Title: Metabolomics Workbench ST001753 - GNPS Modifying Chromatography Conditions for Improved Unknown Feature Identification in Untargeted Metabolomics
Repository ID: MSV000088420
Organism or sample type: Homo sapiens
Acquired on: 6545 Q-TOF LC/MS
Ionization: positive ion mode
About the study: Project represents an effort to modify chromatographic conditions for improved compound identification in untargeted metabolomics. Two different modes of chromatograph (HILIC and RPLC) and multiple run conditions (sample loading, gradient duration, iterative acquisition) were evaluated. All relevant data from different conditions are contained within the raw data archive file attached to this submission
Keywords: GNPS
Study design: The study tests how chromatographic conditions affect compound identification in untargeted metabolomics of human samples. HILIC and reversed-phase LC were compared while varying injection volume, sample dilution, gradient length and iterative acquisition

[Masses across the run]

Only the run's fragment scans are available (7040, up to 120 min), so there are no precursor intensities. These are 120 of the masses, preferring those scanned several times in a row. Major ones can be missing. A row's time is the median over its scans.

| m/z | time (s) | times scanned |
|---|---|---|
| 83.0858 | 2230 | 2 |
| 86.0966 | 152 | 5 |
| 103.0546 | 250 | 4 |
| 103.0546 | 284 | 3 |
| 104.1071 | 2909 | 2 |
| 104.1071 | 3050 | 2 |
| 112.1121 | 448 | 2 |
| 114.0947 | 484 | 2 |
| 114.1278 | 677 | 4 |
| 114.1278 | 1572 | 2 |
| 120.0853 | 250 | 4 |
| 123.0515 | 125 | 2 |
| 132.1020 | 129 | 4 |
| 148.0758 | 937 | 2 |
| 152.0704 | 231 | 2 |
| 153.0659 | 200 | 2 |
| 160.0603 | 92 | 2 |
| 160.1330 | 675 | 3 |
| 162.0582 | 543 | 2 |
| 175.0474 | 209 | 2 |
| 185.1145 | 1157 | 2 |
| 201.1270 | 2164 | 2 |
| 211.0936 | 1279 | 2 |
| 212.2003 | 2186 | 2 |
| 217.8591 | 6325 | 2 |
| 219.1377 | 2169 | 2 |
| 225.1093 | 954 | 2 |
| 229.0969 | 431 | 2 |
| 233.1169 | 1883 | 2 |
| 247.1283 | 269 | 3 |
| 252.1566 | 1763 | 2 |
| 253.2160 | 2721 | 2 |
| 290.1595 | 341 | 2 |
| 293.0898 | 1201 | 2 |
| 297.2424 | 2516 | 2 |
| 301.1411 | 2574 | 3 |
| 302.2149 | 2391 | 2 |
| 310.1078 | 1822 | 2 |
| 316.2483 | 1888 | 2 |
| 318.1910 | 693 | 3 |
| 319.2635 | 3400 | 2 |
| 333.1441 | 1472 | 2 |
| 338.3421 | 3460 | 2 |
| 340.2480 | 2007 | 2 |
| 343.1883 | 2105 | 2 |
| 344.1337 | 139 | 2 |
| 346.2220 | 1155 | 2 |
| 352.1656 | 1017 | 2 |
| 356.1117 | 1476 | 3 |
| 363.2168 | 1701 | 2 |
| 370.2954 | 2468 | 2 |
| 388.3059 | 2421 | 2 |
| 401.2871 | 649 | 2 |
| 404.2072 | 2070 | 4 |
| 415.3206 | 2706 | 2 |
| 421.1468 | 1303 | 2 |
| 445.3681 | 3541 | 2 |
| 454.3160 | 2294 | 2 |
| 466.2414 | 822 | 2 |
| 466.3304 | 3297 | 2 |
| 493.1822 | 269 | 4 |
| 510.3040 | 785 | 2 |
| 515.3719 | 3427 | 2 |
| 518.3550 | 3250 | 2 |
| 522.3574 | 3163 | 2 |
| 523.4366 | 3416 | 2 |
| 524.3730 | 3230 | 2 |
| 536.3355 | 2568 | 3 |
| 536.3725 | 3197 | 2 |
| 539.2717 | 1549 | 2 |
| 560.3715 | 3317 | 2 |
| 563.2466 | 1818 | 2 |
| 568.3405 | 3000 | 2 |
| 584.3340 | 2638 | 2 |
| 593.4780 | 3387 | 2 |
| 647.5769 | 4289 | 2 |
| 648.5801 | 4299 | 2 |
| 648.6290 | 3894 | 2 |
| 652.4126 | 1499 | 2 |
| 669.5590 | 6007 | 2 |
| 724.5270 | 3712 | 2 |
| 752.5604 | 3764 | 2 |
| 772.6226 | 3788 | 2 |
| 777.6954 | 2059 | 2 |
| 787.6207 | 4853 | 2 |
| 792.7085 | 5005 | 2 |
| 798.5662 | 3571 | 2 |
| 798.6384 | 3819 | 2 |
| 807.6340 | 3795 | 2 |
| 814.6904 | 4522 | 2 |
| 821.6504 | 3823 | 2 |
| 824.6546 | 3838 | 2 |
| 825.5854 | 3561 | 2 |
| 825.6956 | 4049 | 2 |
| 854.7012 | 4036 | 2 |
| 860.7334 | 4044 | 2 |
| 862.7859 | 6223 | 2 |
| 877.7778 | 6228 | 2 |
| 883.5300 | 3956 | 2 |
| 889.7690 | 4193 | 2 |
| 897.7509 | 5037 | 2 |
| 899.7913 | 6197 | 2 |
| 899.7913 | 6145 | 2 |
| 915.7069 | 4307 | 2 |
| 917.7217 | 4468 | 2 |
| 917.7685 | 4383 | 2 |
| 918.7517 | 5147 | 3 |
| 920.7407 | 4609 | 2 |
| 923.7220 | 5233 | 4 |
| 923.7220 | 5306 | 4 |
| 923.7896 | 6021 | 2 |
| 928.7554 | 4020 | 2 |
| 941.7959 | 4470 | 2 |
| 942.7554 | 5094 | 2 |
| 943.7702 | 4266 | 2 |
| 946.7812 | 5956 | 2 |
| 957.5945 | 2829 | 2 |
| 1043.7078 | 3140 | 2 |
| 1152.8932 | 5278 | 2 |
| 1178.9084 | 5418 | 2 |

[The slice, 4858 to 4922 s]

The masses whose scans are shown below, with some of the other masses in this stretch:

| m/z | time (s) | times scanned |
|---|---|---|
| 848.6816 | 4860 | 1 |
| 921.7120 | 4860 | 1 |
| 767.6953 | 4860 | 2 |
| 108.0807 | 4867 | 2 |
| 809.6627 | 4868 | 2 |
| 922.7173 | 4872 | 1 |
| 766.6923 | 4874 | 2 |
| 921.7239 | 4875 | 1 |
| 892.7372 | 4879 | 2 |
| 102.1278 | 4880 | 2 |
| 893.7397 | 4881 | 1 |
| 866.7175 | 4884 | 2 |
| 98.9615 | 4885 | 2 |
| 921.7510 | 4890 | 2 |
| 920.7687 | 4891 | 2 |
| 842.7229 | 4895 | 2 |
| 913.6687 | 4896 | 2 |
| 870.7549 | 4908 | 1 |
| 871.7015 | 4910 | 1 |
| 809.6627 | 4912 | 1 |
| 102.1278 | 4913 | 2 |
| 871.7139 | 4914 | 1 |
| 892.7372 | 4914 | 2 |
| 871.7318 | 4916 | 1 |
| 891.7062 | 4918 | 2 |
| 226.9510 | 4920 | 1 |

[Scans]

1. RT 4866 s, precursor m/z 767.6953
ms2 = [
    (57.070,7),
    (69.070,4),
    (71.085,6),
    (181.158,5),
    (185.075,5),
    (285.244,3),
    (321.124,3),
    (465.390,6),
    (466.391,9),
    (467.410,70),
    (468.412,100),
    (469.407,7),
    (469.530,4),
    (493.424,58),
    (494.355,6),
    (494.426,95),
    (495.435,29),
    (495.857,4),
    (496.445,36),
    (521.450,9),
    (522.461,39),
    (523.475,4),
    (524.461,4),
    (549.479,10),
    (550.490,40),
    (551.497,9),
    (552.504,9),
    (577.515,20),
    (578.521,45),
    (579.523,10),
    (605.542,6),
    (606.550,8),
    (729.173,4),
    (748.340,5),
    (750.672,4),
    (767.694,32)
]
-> Small ions: 71.085 C5H11+, 57.070 C4H9+.

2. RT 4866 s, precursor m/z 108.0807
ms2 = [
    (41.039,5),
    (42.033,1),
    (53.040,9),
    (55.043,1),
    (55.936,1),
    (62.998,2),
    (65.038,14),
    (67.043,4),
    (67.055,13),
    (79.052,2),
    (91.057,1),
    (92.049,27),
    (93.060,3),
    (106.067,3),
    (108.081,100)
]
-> Ion formula C7H10N+; adduct and structure open. Confidence 1.00.

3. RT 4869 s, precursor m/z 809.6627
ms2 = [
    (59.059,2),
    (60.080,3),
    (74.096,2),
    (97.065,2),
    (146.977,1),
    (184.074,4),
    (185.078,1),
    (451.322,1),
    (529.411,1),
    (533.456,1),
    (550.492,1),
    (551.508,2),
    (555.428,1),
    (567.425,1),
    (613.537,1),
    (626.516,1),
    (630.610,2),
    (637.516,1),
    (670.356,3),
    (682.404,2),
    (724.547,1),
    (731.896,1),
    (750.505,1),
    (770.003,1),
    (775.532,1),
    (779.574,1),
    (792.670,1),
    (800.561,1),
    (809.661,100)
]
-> Small ions: 97.065 C6H9O+, 74.096 C4H12N+, 60.080 C3H10N+.

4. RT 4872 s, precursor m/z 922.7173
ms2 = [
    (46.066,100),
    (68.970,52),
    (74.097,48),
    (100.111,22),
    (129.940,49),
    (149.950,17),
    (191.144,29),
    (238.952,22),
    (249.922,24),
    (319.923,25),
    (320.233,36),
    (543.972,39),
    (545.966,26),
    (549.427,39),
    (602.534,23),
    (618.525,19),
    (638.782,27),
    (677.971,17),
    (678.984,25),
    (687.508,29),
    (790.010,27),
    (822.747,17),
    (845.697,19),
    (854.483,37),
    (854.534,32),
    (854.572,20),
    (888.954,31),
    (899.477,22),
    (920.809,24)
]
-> Small ions: 100.111 C6H14N+, 74.097 C4H12N+.

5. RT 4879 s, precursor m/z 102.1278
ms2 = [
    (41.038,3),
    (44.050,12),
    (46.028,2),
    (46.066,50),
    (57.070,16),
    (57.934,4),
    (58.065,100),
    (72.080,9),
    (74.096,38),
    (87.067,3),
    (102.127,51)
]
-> Neutral losses: C2H4 to 74.096, C2H7N to 57.070, C4H8 to 46.066. [M+H]+ of C6H15N; a weak lead is Triethylamine, CCN(CC)CC or something close to it. Confidence 0.50. Class: Organonitrogen compounds.
Candidates for C6H15N [M+H]+, with the chance of each: Triethylamine, CCN(CC)CC 0.48; none of these 0.52

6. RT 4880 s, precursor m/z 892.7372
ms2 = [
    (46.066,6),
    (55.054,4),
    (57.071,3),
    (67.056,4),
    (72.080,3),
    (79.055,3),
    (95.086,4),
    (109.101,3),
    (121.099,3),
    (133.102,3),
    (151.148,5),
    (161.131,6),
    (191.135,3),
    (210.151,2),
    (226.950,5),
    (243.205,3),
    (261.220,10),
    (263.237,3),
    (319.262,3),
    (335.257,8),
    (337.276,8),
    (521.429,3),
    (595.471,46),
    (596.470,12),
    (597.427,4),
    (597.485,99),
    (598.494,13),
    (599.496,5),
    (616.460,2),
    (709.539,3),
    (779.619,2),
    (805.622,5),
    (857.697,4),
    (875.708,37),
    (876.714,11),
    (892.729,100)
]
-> Lipid: TG 54:8 (C57H94O6, [M+NH4]+).

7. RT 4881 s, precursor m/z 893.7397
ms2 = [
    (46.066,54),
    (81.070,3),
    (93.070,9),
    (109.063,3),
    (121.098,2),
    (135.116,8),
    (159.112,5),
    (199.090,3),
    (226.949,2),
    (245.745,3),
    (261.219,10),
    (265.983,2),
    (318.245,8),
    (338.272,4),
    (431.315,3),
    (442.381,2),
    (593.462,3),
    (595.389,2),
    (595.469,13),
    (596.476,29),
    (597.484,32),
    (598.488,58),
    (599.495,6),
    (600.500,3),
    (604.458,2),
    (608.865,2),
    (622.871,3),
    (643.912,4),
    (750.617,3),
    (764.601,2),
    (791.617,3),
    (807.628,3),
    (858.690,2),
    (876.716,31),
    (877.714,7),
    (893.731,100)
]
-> Ion formula C57H98NO6+; adduct and structure open. Confidence 0.94. Class: Glycerolipids. What was isolated is the M+1 isotope of that ion.

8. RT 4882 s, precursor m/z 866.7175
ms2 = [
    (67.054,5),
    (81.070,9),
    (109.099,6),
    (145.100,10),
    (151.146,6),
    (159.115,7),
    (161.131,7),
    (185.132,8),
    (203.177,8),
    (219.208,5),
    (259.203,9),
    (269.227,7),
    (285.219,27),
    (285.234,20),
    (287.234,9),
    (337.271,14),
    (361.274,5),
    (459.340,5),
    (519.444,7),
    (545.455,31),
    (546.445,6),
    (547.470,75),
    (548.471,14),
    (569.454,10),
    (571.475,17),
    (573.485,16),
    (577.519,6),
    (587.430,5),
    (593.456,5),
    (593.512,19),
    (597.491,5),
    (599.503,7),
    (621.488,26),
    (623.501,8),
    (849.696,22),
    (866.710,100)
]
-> Small ions: 145.100 C11H13+, 81.070 C6H9+, 67.054 C5H7+.

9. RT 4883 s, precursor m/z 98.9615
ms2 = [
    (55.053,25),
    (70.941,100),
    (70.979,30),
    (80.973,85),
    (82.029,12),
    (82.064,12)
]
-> Reads as inorganic or metal-containing ion. Confidence 0.80.

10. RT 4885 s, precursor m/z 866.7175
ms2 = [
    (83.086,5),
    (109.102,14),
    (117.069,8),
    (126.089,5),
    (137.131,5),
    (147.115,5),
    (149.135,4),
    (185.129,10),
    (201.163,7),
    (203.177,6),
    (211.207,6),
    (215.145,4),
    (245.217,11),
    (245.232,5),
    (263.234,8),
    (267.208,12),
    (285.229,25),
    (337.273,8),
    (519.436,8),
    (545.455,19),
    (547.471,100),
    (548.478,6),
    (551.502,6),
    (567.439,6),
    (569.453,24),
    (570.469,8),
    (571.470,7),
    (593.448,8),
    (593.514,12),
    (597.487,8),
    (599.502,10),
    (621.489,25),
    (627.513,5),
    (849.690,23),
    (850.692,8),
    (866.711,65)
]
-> Neutral losses: NH3 to 849.690. Small ions: 117.069 C9H9+, 109.102 C8H13+.

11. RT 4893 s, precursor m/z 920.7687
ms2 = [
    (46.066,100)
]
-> Tentative composition C59H102NO6+. Confidence 0.53.

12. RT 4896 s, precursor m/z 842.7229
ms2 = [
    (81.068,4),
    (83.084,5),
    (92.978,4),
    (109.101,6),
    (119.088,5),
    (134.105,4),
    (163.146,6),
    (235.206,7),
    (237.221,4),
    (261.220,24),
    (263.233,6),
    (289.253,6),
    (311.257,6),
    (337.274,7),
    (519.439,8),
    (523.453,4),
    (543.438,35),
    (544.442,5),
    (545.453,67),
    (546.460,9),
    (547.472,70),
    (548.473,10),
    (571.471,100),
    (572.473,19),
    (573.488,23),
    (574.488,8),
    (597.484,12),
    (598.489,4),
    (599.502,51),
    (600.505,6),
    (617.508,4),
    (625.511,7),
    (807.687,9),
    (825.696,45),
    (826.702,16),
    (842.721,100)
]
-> triacylglycerol; TG 50:5; C53H92O6; [M+NH4]+.

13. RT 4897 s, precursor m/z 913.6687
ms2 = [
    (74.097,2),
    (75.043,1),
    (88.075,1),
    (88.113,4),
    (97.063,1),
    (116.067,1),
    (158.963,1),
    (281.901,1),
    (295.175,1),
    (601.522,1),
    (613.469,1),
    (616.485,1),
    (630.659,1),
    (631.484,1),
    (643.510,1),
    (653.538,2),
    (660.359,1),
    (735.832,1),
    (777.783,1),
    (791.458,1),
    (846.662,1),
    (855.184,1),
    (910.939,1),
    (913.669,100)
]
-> Small ions: 88.075 C4H10NO+, 74.097 C4H12N+.

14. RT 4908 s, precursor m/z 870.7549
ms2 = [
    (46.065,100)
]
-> Tentative composition C55H100NO6+. Confidence 0.81.

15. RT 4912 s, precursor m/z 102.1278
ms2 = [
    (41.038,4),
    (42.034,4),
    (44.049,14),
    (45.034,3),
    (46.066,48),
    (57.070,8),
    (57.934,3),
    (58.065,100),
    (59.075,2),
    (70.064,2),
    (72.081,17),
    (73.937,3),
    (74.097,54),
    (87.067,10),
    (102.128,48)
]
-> Neutral losses: C2H4 to 74.097, C4H8 to 46.066. [M+H]+ of C6H15N; a weak lead is Triethylamine, CCN(CC)CC or something close to it. Confidence 0.50.
Candidates for C6H15N [M+H]+, with the chance of each: Triethylamine, CCN(CC)CC 0.47; none of these 0.53

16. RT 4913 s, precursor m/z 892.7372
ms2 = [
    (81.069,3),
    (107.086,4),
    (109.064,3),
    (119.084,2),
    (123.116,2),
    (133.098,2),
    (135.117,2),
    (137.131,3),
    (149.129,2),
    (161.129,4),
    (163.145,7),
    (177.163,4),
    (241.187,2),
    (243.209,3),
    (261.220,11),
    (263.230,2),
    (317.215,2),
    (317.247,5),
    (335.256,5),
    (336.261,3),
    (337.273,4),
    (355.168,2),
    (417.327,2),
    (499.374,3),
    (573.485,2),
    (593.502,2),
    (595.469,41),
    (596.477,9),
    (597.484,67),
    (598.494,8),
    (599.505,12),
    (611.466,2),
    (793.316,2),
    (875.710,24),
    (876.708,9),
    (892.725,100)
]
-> [M+NH4]+ of TG 54:8, C57H94O6 (rule-based lipid annotation).

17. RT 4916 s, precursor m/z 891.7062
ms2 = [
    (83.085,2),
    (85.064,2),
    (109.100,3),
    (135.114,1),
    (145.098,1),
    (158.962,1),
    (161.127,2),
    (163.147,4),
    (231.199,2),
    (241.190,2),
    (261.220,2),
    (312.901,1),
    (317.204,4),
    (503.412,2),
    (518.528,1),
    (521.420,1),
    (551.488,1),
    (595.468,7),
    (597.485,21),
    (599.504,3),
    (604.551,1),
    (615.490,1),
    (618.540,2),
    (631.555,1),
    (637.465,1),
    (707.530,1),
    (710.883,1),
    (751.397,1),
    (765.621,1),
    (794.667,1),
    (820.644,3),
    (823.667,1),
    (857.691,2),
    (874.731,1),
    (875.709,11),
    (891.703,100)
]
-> Small ions: 163.147 C12H19+, 83.085 C6H11+.

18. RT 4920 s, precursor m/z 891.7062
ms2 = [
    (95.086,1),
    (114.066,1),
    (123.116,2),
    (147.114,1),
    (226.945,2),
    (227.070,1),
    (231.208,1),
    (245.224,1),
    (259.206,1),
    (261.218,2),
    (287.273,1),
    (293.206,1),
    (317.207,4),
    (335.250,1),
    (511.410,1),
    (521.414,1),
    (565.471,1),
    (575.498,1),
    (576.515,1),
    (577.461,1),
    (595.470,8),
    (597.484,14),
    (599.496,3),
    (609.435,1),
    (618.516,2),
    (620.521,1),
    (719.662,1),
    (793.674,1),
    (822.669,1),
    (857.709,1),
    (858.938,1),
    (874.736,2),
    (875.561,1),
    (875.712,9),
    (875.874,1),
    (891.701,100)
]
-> Tentative composition C55H96NaO7+.

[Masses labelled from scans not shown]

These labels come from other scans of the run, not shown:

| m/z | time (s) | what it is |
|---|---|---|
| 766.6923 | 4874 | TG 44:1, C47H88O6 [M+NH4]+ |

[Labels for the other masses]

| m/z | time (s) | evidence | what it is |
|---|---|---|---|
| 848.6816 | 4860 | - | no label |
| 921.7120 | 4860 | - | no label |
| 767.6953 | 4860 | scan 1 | no label |
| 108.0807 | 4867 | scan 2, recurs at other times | C7H10N+ (perhaps background, or a peak's tail) |
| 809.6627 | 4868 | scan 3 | no label |
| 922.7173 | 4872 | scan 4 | no label |
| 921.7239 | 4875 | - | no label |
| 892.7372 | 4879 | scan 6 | TG 54:8, C57H94O6 [M+NH4]+ |
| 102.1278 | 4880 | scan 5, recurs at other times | tentatively Triethylamine or an isomer, C6H15N [M+H]+, usually a lab contaminant (perhaps background, or a peak's tail) |
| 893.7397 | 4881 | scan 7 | perhaps an isotope peak of C57H98NO6+ |
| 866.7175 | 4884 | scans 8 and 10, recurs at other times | no label (perhaps background, or a peak's tail) |
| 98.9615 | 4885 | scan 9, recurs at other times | probably an inorganic or metal-containing ion (perhaps background, or a peak's tail) |
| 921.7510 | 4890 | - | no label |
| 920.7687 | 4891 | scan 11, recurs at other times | tentatively C59H102NO6+ (perhaps background, or a peak's tail) |
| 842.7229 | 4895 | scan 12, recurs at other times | TG 50:5, C53H92O6 [M+NH4]+ (perhaps background, or a peak's tail) |
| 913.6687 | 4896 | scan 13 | no label |
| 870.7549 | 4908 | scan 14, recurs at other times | tentatively C55H100NO6+ (perhaps background, or a peak's tail) |
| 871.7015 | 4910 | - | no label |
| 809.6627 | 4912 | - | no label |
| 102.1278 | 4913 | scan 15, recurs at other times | tentatively Triethylamine or an isomer, C6H15N [M+H]+, usually a lab contaminant (perhaps background, or a peak's tail) |
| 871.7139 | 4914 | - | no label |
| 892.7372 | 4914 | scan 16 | TG 54:8, C57H94O6 [M+NH4]+ |
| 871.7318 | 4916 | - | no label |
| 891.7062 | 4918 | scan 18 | tentatively C55H96NaO7+ |
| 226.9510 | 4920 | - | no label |